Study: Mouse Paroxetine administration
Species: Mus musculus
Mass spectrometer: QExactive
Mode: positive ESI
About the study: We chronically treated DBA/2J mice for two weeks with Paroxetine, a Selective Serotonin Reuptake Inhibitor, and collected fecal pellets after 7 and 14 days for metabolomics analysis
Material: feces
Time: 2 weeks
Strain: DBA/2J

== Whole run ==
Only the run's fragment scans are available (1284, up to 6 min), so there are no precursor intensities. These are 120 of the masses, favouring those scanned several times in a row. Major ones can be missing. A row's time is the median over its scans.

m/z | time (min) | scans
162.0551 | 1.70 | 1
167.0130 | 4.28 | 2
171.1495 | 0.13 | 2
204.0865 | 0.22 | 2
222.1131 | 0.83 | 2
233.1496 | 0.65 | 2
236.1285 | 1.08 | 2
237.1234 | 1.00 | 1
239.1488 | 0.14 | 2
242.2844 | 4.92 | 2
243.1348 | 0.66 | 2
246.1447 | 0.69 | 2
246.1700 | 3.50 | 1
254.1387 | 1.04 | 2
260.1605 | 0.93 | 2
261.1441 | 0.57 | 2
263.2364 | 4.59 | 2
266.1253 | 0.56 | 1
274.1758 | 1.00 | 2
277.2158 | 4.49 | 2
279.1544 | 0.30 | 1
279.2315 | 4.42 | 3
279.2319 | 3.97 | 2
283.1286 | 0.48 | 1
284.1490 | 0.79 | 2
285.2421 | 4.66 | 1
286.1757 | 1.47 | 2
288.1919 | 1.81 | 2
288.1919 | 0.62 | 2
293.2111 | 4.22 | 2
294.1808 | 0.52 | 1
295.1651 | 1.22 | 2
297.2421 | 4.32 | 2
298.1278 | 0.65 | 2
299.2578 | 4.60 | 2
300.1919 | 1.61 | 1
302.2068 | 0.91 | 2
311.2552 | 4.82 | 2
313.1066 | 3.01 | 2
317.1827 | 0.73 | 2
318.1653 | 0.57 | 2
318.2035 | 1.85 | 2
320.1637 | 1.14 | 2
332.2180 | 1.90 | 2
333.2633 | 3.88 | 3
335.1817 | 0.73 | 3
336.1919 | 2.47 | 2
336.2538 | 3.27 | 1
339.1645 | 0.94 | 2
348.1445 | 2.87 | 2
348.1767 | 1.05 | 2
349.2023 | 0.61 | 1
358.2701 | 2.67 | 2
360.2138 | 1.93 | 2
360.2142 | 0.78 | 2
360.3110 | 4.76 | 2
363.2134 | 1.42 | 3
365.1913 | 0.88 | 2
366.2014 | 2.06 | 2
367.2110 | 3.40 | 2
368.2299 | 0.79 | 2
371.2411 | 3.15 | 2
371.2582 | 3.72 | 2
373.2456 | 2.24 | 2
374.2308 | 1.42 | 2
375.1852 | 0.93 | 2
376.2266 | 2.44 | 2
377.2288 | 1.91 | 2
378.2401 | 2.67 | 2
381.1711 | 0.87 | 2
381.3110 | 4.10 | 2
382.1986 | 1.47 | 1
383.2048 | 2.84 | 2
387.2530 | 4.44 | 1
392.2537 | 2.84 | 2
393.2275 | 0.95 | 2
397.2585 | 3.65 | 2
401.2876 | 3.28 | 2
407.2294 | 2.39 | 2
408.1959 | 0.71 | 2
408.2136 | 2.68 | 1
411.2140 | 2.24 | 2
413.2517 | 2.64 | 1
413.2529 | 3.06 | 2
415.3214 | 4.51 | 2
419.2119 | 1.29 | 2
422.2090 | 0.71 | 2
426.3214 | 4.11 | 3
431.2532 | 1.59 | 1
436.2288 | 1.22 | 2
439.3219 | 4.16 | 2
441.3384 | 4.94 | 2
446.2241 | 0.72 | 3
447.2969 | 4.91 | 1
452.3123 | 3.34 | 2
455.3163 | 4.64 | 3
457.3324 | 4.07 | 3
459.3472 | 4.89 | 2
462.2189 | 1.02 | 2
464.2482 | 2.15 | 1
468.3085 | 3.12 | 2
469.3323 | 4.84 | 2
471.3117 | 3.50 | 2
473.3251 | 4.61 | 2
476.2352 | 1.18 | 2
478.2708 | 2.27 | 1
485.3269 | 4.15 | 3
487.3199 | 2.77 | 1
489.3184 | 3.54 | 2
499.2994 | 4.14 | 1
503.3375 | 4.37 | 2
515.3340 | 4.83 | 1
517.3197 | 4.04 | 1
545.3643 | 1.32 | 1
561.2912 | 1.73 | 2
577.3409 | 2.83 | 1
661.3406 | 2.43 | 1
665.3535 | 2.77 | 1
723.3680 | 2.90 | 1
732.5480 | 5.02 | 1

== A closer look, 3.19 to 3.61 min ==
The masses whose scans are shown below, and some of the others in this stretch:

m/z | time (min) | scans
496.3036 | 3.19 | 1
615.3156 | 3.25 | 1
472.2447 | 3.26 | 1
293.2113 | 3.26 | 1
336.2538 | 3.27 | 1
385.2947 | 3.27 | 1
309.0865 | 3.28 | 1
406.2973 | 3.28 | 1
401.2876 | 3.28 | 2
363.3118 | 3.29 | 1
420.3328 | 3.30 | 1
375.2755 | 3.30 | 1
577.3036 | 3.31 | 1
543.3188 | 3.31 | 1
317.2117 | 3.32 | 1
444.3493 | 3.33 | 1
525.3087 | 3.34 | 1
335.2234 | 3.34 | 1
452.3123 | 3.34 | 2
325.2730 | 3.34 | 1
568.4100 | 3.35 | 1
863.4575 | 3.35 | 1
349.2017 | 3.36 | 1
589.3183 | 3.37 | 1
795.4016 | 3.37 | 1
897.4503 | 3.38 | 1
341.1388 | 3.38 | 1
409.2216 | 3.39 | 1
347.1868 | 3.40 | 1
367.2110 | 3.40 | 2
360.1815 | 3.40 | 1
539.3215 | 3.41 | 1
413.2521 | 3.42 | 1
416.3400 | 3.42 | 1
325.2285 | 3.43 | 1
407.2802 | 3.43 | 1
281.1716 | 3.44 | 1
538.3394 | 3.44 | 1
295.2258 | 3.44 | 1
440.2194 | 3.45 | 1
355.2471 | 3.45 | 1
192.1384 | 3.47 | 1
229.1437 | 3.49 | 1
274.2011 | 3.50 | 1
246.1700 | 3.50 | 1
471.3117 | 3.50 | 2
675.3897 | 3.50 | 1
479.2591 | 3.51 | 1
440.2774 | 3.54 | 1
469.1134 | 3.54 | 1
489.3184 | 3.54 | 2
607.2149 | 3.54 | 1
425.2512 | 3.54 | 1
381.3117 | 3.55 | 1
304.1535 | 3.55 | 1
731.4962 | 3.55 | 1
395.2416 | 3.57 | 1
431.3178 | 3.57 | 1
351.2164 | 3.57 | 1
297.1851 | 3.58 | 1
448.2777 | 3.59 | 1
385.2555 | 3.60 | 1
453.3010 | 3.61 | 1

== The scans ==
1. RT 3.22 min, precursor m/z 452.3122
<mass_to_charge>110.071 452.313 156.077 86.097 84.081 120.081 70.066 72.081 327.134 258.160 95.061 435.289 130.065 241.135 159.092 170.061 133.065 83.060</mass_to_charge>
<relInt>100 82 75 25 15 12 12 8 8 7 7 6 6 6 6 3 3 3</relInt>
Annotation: C24H42N3O5+; most likely C24H41N3O5 as [M+H]+. No structure assigned.
Candidates for C24H41N3O5 [M+H]+, with the chance of each:
- O=C(O)CCCCCCCCCCCCCCCCC(=O)NC(Cc1cnc[nH]1)C(=O)O (in silico) (0.07)
- O=C(CCCCCCCC1OC1CCCCCCCCO)NC(Cc1cnc[nH]1)C(=O)O (in silico) (0.05)
- none of these (0.88)
Assigned peaks:
- m/z 452.313 precursor
- m/z 435.289 C24H39N2O5+ (NH3 lost)
- m/z 241.135 C15H17N2O+
- m/z 159.092 C10H11N2+
- m/z 156.077 C6H10N3O2+
- m/z 130.065 C9H8N+
- m/z 110.071 C5H8N3+
- m/z 95.061 C5H7N2+
- m/z 86.097 C5H12N+
- m/z 84.081 C5H10N+
- m/z 72.081 C4H10N+
- m/z 70.066 C4H8N+

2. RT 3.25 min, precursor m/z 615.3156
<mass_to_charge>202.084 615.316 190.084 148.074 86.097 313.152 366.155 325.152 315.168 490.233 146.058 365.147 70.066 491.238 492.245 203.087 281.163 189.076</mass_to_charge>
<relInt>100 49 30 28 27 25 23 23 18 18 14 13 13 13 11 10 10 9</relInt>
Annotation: [M+Na]+ of C33H44N4O6; best candidate, uncertain: Urobilinogen, CCC1=C(C)C(Cc2[nH]c(Cc3[nH]c(CC4NC(=O)C(C)=C4CC)c(C)c3CCC(=O)O)c(CCC(=O)O)c2C)NC1=O. Class: Tetrapyrroles and derivatives.
Candidates for C33H44N4O6 [M+Na]+, with the chance of each:
- Urobilinogen, CCC1=C(C)C(Cc2[nH]c(Cc3[nH]c(CC4NC(=O)C(C)=C4CC)c(C)c3CCC(=O)O)c(CCC(=O)O)c2C)NC1=O (0.63)
- CCC1=C(C)C(Cc2[nH]c(Cc3[nH]c(CC4NC(=O)C(CC)=C4C)c(C)c3CCC(=O)O)c(CCC(=O)O)c2C)NC1=O (0.04)
- none of these (0.33)
Assigned peaks:
- m/z 615.316 precursor
- m/z 492.245 C26H35N3NaO5+
- m/z 491.238 C28H36NaO6+
- m/z 202.084 C10H13NNaO2+
- m/z 190.084 C9H13NNaO2+
- m/z 148.074 C7H11NNaO+
- m/z 146.058 C7H9NNaO+
- m/z 86.097 C5H12N+
- m/z 70.066 C4H8N+

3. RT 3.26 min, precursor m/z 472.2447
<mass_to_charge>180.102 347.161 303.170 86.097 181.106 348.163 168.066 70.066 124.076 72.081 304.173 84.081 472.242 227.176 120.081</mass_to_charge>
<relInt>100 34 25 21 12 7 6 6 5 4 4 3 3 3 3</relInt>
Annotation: Candidate ion formulas, none certain: C25H34N3O6+, score 0.17. By mass alone: 86.097 C5H12N+, 70.066 C4H8N+.

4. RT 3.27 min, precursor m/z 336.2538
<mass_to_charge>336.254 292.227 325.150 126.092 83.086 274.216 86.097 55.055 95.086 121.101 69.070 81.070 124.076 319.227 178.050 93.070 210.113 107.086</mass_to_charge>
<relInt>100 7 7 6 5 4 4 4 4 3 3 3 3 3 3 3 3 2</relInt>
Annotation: C20H34NO3+; most likely C20H33NO3 as [M+H]+. No structure assigned.
Assigned peaks:
- m/z 336.254 precursor
- m/z 319.227 C20H31O3+ (NH3 lost)
- m/z 292.227 C18H30NO2+ (C2H4O lost)
- m/z 274.216 C18H28NO+ (C2H6O2 lost)
- m/z 210.113 C11H16NO3+
- m/z 126.092 C7H12NO+
- m/z 124.076 C7H10NO+
- m/z 121.101 C9H13+
- m/z 107.086 C8H11+
- m/z 95.086 C7H11+
- m/z 93.070 C7H9+
- m/z 86.097 C5H12N+
- m/z 83.086 C6H11+
- m/z 81.070 C6H9+
- m/z 69.070 C5H9+
- m/z 55.055 C4H7+

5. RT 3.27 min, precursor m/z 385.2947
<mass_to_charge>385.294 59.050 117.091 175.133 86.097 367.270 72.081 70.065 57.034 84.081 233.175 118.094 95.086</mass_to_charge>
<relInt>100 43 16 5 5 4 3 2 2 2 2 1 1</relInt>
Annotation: By mass alone: 86.097 C5H12N+, 72.081 C4H10N+, 70.065 C4H8N+, 59.050 C3H7O+, 57.034 C3H5O+.

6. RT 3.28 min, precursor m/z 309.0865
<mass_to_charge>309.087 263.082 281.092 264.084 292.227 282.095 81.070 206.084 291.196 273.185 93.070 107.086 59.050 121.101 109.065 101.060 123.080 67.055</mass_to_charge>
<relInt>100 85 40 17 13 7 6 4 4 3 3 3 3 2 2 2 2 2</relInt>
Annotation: Likely Flazin, O=C(O)c1cc2c([nH]c3ccccc32)c(-c2ccc(CO)o2)n1 (C17H12N2O4, [M+H]+). Class: Harmala alkaloids.
Candidates for C17H12N2O4 [M+H]+, with the chance of each:
- Flazin, O=C(O)c1cc2c([nH]c3ccccc32)c(-c2ccc(CO)o2)n1 (0.78)
- none of these (0.22)
Assigned peaks:
- m/z 309.087 precursor
- m/z 281.092 C16H13N2O3+ (CO lost)
- m/z 263.082 C16H11N2O2+ (CH2O2 lost)

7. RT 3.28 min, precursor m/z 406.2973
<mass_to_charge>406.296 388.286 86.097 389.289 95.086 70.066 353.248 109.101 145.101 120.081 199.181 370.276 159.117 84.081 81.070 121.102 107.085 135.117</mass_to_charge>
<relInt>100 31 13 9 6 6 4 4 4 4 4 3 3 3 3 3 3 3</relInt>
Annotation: Tentative composition C24H40NO4+. This scan alone may not settle the call.
Candidates for C24H39NO4 [M+H]+, with the chance of each:
- CC(CCC(=O)O)C1CCC2C3C(=NO)CC4CC(O)CCC4(C)C3CCC12C (0.11)
- CC(CCC(=O)O)C1CCC2C3NC(=O)CC4CC(O)CCC4(C)C3CCC12C (0.08)
- CC(CCC(=O)O)C1CCC2C3CCC4CC(O)CCC4(C)C3CC(=O)NC12C (0.05)
- CC(CCC(=O)O)C1CCC2C3C(N)C(=O)C4CC(O)CCC4(C)C3CCC12C (in silico) (0.05)
- CC(CCC(=O)O)C1CCC2C1(C)CCC1C3(C)CCC(O)CC3CC(=O)C12N (0.03)
- none of these (0.68)
Assigned peaks:
- m/z 406.296 precursor
- m/z 388.286 C24H38NO3+ (H2O lost)
- m/z 370.276 C24H36NO2+ (2 H2O lost)
- m/z 353.248 C24H33O2+ (2 H2O + NH3 lost)
- m/z 159.117 C12H15+
- m/z 145.101 C11H13+
- m/z 135.117 C10H15+
- m/z 121.102 C9H13+
- m/z 109.101 C8H13+
- m/z 107.085 C8H11+
- m/z 95.086 C7H11+
- m/z 86.097 C5H12N+
- m/z 84.081 C5H10N+
- m/z 81.070 C6H9+
- m/z 70.066 C4H8N+

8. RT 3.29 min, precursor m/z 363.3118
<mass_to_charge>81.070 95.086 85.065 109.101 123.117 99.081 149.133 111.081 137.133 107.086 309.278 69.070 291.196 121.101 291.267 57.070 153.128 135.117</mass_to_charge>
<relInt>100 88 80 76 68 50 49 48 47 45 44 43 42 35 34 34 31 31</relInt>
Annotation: By mass alone: 149.133 C11H17+, 137.133 C10H17+, 135.117 C10H15+, 123.117 C9H15+, 121.101 C9H13+, 109.101 C8H13+, 107.086 C8H11+, 95.086 C7H11+, 81.070 C6H9+, 69.070 C5H9+, 57.070 C4H9+.

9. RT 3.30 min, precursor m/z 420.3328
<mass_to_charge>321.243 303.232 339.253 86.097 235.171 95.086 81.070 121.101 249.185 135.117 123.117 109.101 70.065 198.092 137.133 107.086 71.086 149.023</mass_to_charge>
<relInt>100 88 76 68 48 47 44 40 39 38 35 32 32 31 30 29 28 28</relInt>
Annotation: Tentative composition C22H46NO6+. The call may need more than this one scan.
Assigned peaks:
- m/z 339.253 C20H35O4+
- m/z 321.243 C20H33O3+
- m/z 303.232 C20H31O2+
- m/z 137.133 C10H17+
- m/z 135.117 C10H15+
- m/z 123.117 C9H15+
- m/z 121.101 C9H13+
- m/z 109.101 C8H13+
- m/z 107.086 C8H11+
- m/z 95.086 C7H11+
- m/z 81.070 C6H9+
- m/z 71.086 C5H11+

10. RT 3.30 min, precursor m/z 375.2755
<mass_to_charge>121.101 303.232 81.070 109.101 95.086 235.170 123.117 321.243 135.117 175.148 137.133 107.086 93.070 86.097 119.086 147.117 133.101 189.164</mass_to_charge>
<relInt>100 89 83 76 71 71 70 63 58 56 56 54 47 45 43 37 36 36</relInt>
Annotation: Candidate ion formulas, none certain: C21H35N4O2+, score 0.17. Precursor loses 3 H2O to 321.243. By mass alone: 147.117 C11H15+, 137.133 C10H17+, 135.117 C10H15+, 133.101 C10H13+, 123.117 C9H15+, 121.101 C9H13+, 119.086 C9H11+, 109.101 C8H13+, 107.086 C8H11+, 95.086 C7H11+, 93.070 C7H9+, 86.097 C5H12N+, 81.070 C6H9+.

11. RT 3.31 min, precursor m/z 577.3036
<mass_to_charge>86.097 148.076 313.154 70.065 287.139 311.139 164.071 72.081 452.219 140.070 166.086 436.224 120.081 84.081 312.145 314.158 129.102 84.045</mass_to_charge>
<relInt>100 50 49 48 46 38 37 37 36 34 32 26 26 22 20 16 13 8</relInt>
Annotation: Tentative composition C32H41N4O6+.
Assigned peaks:
- m/z 452.219 C25H30N3O5+
- m/z 436.224 C25H30N3O4+
- m/z 313.154 C18H21N2O3+
- m/z 312.145 C15H22NO6+
- m/z 311.139 C18H19N2O3+
- m/z 287.139 C16H19N2O3+
- m/z 166.086 C9H12NO2+
- m/z 164.071 C9H10NO2+
- m/z 148.076 C9H10NO+
- m/z 140.070 C7H10NO2+
- m/z 86.097 C5H12N+
- m/z 84.081 C5H10N+
- m/z 84.045 C4H6NO+
- m/z 72.081 C4H10N+
- m/z 70.065 C4H8N+

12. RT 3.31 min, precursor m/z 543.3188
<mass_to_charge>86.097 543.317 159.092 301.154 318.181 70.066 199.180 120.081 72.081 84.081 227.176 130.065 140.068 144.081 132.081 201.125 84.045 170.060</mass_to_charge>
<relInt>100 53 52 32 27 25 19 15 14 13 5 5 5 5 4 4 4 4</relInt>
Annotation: Tentative composition C29H43N4O6+. Another ion of the same compound would help confirm this.
Assigned peaks:
- m/z 543.317 precursor
- m/z 318.181 C17H24N3O3+
- m/z 301.154 C17H21N2O3+
- m/z 227.176 C12H23N2O2+
- m/z 199.180 C11H23N2O+
- m/z 159.092 C10H11N2+
- m/z 144.081 C10H10N+
- m/z 132.081 C9H10N+
- m/z 130.065 C9H8N+
- m/z 86.097 C5H12N+
- m/z 84.081 C5H10N+
- m/z 72.081 C4H10N+
- m/z 70.066 C4H8N+

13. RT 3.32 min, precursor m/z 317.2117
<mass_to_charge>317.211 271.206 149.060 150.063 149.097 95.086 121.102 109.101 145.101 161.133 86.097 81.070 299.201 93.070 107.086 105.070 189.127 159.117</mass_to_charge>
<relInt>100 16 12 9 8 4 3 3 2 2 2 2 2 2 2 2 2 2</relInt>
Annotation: Precursor loses H2O to 299.201, CH2O2 to 271.206. By mass alone: 161.133 C12H17+, 159.117 C12H15+, 149.097 C10H13O+, 145.101 C11H13+, 121.102 C9H13+, 109.101 C8H13+, 107.086 C8H11+, 105.070 C8H9+, 95.086 C7H11+, 93.070 C7H9+, 86.097 C5H12N+, 81.070 C6H9+.

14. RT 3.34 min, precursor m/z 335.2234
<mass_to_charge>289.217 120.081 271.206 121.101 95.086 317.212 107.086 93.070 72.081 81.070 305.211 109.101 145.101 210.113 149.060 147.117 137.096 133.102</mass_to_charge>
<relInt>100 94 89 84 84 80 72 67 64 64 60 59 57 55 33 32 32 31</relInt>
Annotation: Precursor loses H2O to 317.212. By mass alone: 147.117 C11H15+, 145.101 C11H13+, 133.102 C10H13+, 121.101 C9H13+, 109.101 C8H13+, 107.086 C8H11+, 95.086 C7H11+, 93.070 C7H9+, 81.070 C6H9+, 72.081 C4H10N+.

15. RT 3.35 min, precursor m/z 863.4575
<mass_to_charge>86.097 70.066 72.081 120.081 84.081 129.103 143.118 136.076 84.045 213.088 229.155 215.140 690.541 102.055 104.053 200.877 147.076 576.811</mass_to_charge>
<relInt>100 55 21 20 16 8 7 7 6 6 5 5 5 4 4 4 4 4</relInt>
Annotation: By mass alone: 86.097 C5H12N+, 84.081 C5H10N+, 84.045 C4H6NO+, 72.081 C4H10N+, 70.066 C4H8N+.

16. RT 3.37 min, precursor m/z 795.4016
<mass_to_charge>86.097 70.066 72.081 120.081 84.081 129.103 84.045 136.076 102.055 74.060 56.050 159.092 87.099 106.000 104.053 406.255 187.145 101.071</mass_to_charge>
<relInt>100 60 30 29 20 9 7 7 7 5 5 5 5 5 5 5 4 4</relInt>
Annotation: By mass alone: 159.092 C10H11N2+, 102.055 C4H8NO2+, 86.097 C5H12N+, 84.081 C5H10N+, 84.045 C4H6NO+, 74.060 C3H8NO+, 72.081 C4H10N+, 70.066 C4H8N+, 56.050 C3H6N+.

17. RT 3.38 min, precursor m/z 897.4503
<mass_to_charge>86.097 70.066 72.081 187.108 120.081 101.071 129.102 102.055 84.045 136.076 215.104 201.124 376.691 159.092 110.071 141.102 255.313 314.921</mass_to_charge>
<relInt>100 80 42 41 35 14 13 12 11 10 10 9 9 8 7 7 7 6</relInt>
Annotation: By mass alone: 159.092 C10H11N2+, 102.055 C4H8NO2+, 101.071 C4H9N2O+, 86.097 C5H12N+, 84.045 C4H6NO+, 72.081 C4H10N+, 70.066 C4H8N+.

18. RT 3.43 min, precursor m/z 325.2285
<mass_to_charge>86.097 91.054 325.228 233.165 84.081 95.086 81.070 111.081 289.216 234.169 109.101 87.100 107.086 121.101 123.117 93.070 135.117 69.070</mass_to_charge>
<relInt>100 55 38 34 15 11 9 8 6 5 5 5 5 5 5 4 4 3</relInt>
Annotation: Likely Denatonium, CC[N+](CC)(CC(=O)Nc1c(C)cccc1C)Cc1ccccc1 (C21H29N2O, [M]+).
Candidates for C21H29N2O [M]+, with the chance of each:
- Denatonium, CC[N+](CC)(CC(=O)Nc1c(C)cccc1C)Cc1ccccc1 (0.80)
- none of these (0.20)
Assigned peaks:
- m/z 325.228 precursor
- m/z 233.165 C14H21N2O+ (C7H8 lost)
- m/z 123.117 C9H15+
- m/z 121.101 C9H13+
- m/z 111.081 C7H11O+
- m/z 109.101 C8H13+
- m/z 107.086 C8H11+ (*c1c(C)cccc1C)
- m/z 95.086 C7H11+
- m/z 93.070 C7H9+ (*Cc1ccccc1)
- m/z 91.054 C7H7+ benzyl/tropylium
- m/z 86.097 C5H12N+
- m/z 84.081 C5H10N+
- m/z 81.070 C6H9+

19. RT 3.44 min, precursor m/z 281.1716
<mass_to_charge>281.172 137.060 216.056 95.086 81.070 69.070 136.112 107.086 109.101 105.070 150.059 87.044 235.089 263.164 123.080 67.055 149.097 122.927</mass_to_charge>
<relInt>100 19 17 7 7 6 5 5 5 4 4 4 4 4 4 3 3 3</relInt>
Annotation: By mass alone: 109.101 C8H13+, 95.086 C7H11+, 87.044 C4H7O2+, 81.070 C6H9+, 69.070 C5H9+, 67.055 C5H7+.

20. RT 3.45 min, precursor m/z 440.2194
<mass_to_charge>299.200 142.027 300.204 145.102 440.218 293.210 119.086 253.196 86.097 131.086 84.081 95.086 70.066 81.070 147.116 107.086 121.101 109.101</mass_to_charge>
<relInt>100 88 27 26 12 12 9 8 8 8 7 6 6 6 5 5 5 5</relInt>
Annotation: Candidate ion formulas, none certain: C24H30N3O5+, score 0.13. Precursor loses C2H8NO4P to 299.200. By mass alone: 145.102 C11H13+, 131.086 C10H11+, 121.101 C9H13+, 119.086 C9H11+, 109.101 C8H13+, 107.086 C8H11+, 95.086 C7H11+, 86.097 C5H12N+, 84.081 C5H10N+, 81.070 C6H9+, 70.066 C4H8N+.

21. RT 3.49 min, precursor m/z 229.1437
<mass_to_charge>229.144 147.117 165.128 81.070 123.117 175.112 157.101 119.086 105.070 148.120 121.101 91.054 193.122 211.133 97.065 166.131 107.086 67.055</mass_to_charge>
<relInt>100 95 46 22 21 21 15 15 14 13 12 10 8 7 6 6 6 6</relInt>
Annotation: [M+H]+ of C12H20O4. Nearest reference: FA 12:2;O2; the fit is partial. Only the carbons, unsaturation and extra oxygens of the chain are known. Compound class: fatty acid.
Assigned peaks:
- m/z 229.144 precursor
- m/z 193.122 C12H17O2+ (2 H2O lost)
- m/z 175.112 C12H15O+ (3 H2O lost)
- m/z 165.128 C11H17O+ (CH2O2 + H2O lost)
- m/z 157.101 C12H13+
- m/z 147.117 C11H15+
- m/z 123.117 C9H15+
- m/z 121.101 C9H13+
- m/z 119.086 C9H11+
- m/z 107.086 C8H11+
- m/z 105.070 C8H9+
- m/z 97.065 C6H9O+
- m/z 91.054 C7H7+
- m/z 81.070 C6H9+
- m/z 67.055 C5H7+

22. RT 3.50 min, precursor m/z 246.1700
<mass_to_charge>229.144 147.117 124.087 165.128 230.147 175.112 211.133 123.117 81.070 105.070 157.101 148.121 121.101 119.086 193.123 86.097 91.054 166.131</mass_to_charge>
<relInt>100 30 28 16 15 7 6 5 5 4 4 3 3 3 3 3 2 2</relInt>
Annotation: Appears at about the same time as scan 21, and the two masses fit one molecule, C12H20O4, as [M+H]+ there and [M+NH4]+ here. A weak lead: FA 12:2;O2, C12H20O4, [M+NH4]+.
Assigned peaks:
- m/z 229.144 C12H21O4+ (NH3 lost)
- m/z 211.133 C12H19O3+ (H2O + NH3 lost)
- m/z 175.112 C12H15O+
- m/z 165.128 C11H17O+
- m/z 147.117 C11H15+
- m/z 123.117 C9H15+
- m/z 81.070 C6H9+

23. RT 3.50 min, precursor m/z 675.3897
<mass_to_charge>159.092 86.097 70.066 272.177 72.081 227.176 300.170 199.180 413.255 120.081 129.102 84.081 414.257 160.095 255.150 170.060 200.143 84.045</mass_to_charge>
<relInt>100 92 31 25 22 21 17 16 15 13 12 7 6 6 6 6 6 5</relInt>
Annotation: C34H55N6O6S+; most likely C34H54N6O6S as [M+H]+. No structure assigned.
Assigned peaks:
- m/z 272.177 C16H22N3O+
- m/z 227.176 C12H23N2O2+
- m/z 200.143 C14H18N+
- m/z 199.180 C11H23N2O+
- m/z 159.092 C10H11N2+
- m/z 86.097 C5H12N+
- m/z 84.081 C5H10N+
- m/z 84.045 C4H6NO+
- m/z 72.081 C4H10N+
- m/z 70.066 C4H8N+

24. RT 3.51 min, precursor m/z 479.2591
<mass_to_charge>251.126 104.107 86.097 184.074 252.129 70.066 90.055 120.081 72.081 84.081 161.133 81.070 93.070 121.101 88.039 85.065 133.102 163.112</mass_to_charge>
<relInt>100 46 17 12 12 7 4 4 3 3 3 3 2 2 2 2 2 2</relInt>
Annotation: Appears at about the same time as scan 21, and the two masses fit one molecule, C12H20O4, as [M+H]+ there and [2M+Na]+ here. Without that clue: By mass alone: 104.107 C5H14NO+, 86.097 C5H12N+, 70.066 C4H8N+.

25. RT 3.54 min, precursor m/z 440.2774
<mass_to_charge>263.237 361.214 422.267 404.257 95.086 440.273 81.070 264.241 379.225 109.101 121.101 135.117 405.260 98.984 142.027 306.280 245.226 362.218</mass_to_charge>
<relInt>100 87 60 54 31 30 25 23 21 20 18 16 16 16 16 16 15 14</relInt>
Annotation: Tentative composition C20H43NO7P+.
Assigned peaks:
- m/z 440.273 precursor
- m/z 422.267 C20H41NO6P+ (H2O lost)
- m/z 404.257 C20H39NO5P+ (2 H2O lost)
- m/z 379.225 C18H36O6P+ (C2H7NO lost)
- m/z 361.214 C18H34O5P+
- m/z 263.237 C18H31O+
- m/z 245.226 C18H29+
- m/z 142.027 C2H9NO4P+
- m/z 135.117 C10H15+
- m/z 121.101 C9H13+
- m/z 109.101 C8H13+
- m/z 98.984 H4O4P+
- m/z 95.086 C7H11+
- m/z 81.070 C6H9+

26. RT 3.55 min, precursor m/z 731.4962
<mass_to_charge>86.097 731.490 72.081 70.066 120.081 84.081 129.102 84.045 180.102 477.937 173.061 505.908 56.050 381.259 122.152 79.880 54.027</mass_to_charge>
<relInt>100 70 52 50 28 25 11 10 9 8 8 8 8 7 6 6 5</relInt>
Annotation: By mass alone: 86.097 C5H12N+, 84.081 C5H10N+, 84.045 C4H6NO+, 72.081 C4H10N+, 70.066 C4H8N+, 56.050 C3H6N+.

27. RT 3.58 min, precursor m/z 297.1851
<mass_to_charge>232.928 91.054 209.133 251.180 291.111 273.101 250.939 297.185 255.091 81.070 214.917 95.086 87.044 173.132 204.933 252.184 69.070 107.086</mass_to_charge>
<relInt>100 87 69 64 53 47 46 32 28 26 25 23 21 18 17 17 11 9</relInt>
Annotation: The ion is C20H25O2+.

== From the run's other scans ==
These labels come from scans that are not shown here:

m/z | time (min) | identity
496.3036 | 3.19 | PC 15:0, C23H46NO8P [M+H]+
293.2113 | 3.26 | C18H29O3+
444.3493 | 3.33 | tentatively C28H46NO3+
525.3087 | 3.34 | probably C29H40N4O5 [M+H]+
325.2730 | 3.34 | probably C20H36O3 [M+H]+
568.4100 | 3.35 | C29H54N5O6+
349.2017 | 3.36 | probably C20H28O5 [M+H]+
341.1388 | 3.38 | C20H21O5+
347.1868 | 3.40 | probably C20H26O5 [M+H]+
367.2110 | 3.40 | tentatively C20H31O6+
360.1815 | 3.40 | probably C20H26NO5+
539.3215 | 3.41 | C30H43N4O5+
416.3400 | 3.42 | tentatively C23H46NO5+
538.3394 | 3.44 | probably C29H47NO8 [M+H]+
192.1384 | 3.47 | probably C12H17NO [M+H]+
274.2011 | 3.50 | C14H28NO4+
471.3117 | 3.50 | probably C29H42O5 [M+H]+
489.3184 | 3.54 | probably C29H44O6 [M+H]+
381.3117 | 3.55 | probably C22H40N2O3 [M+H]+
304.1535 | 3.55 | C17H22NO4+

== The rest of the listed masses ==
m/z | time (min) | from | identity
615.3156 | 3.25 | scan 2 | tentatively Urobilinogen, C33H44N4O6 [M+Na]+
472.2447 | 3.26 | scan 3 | unknown
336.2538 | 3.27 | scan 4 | probably C20H33NO3 [M+H]+
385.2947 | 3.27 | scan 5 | unknown
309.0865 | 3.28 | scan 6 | likely Flazin, C17H12N2O4 [M+H]+
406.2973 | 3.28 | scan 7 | tentatively C24H40NO4+
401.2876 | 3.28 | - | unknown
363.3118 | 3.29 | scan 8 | unknown
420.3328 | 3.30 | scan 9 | tentatively C22H46NO6+
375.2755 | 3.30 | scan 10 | unknown
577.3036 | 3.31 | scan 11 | tentatively C32H41N4O6+
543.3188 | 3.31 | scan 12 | tentatively C29H43N4O6+
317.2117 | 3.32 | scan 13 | unknown
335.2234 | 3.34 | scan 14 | unknown
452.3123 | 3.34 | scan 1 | probably C24H41N3O5 [M+H]+
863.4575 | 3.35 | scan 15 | unknown
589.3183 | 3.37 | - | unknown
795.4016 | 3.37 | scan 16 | unknown
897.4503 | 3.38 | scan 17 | unknown
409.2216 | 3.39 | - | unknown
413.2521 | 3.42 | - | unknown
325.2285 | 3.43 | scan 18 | likely Denatonium, C21H29N2O [M]+, usually a lab contaminant
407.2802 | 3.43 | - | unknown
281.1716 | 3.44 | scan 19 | unknown
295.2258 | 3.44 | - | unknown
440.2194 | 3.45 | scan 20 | unknown
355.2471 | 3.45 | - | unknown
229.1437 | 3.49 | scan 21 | tentatively FA 12:2;O2 or an isomer, C12H20O4 [M+H]+
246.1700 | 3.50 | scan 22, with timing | probably [M+NH4]+ of the molecule that gives 229.1437 (tentatively FA 12:2;O2 or an isomer)
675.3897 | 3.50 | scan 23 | probably C34H54N6O6S [M+H]+
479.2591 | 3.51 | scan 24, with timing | probably [2M+Na]+ of the molecule that gives 229.1437 (tentatively FA 12:2;O2 or an isomer)
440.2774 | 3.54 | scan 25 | tentatively C20H43NO7P+
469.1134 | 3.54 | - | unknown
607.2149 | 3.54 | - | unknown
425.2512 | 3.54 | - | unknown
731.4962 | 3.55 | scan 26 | unknown
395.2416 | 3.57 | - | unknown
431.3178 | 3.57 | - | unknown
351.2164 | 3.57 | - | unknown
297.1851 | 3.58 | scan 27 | probably C20H25O2+
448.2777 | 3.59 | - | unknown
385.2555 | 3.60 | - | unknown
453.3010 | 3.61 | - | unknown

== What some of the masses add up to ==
- At 3.49 min, 3 masses probably come from one molecule, tentatively FA 12:2;O2 or an isomer (C12H20O4): 229.1437 [M+H]+, 246.1700 [M+NH4]+ and 479.2591 [2M+Na]+.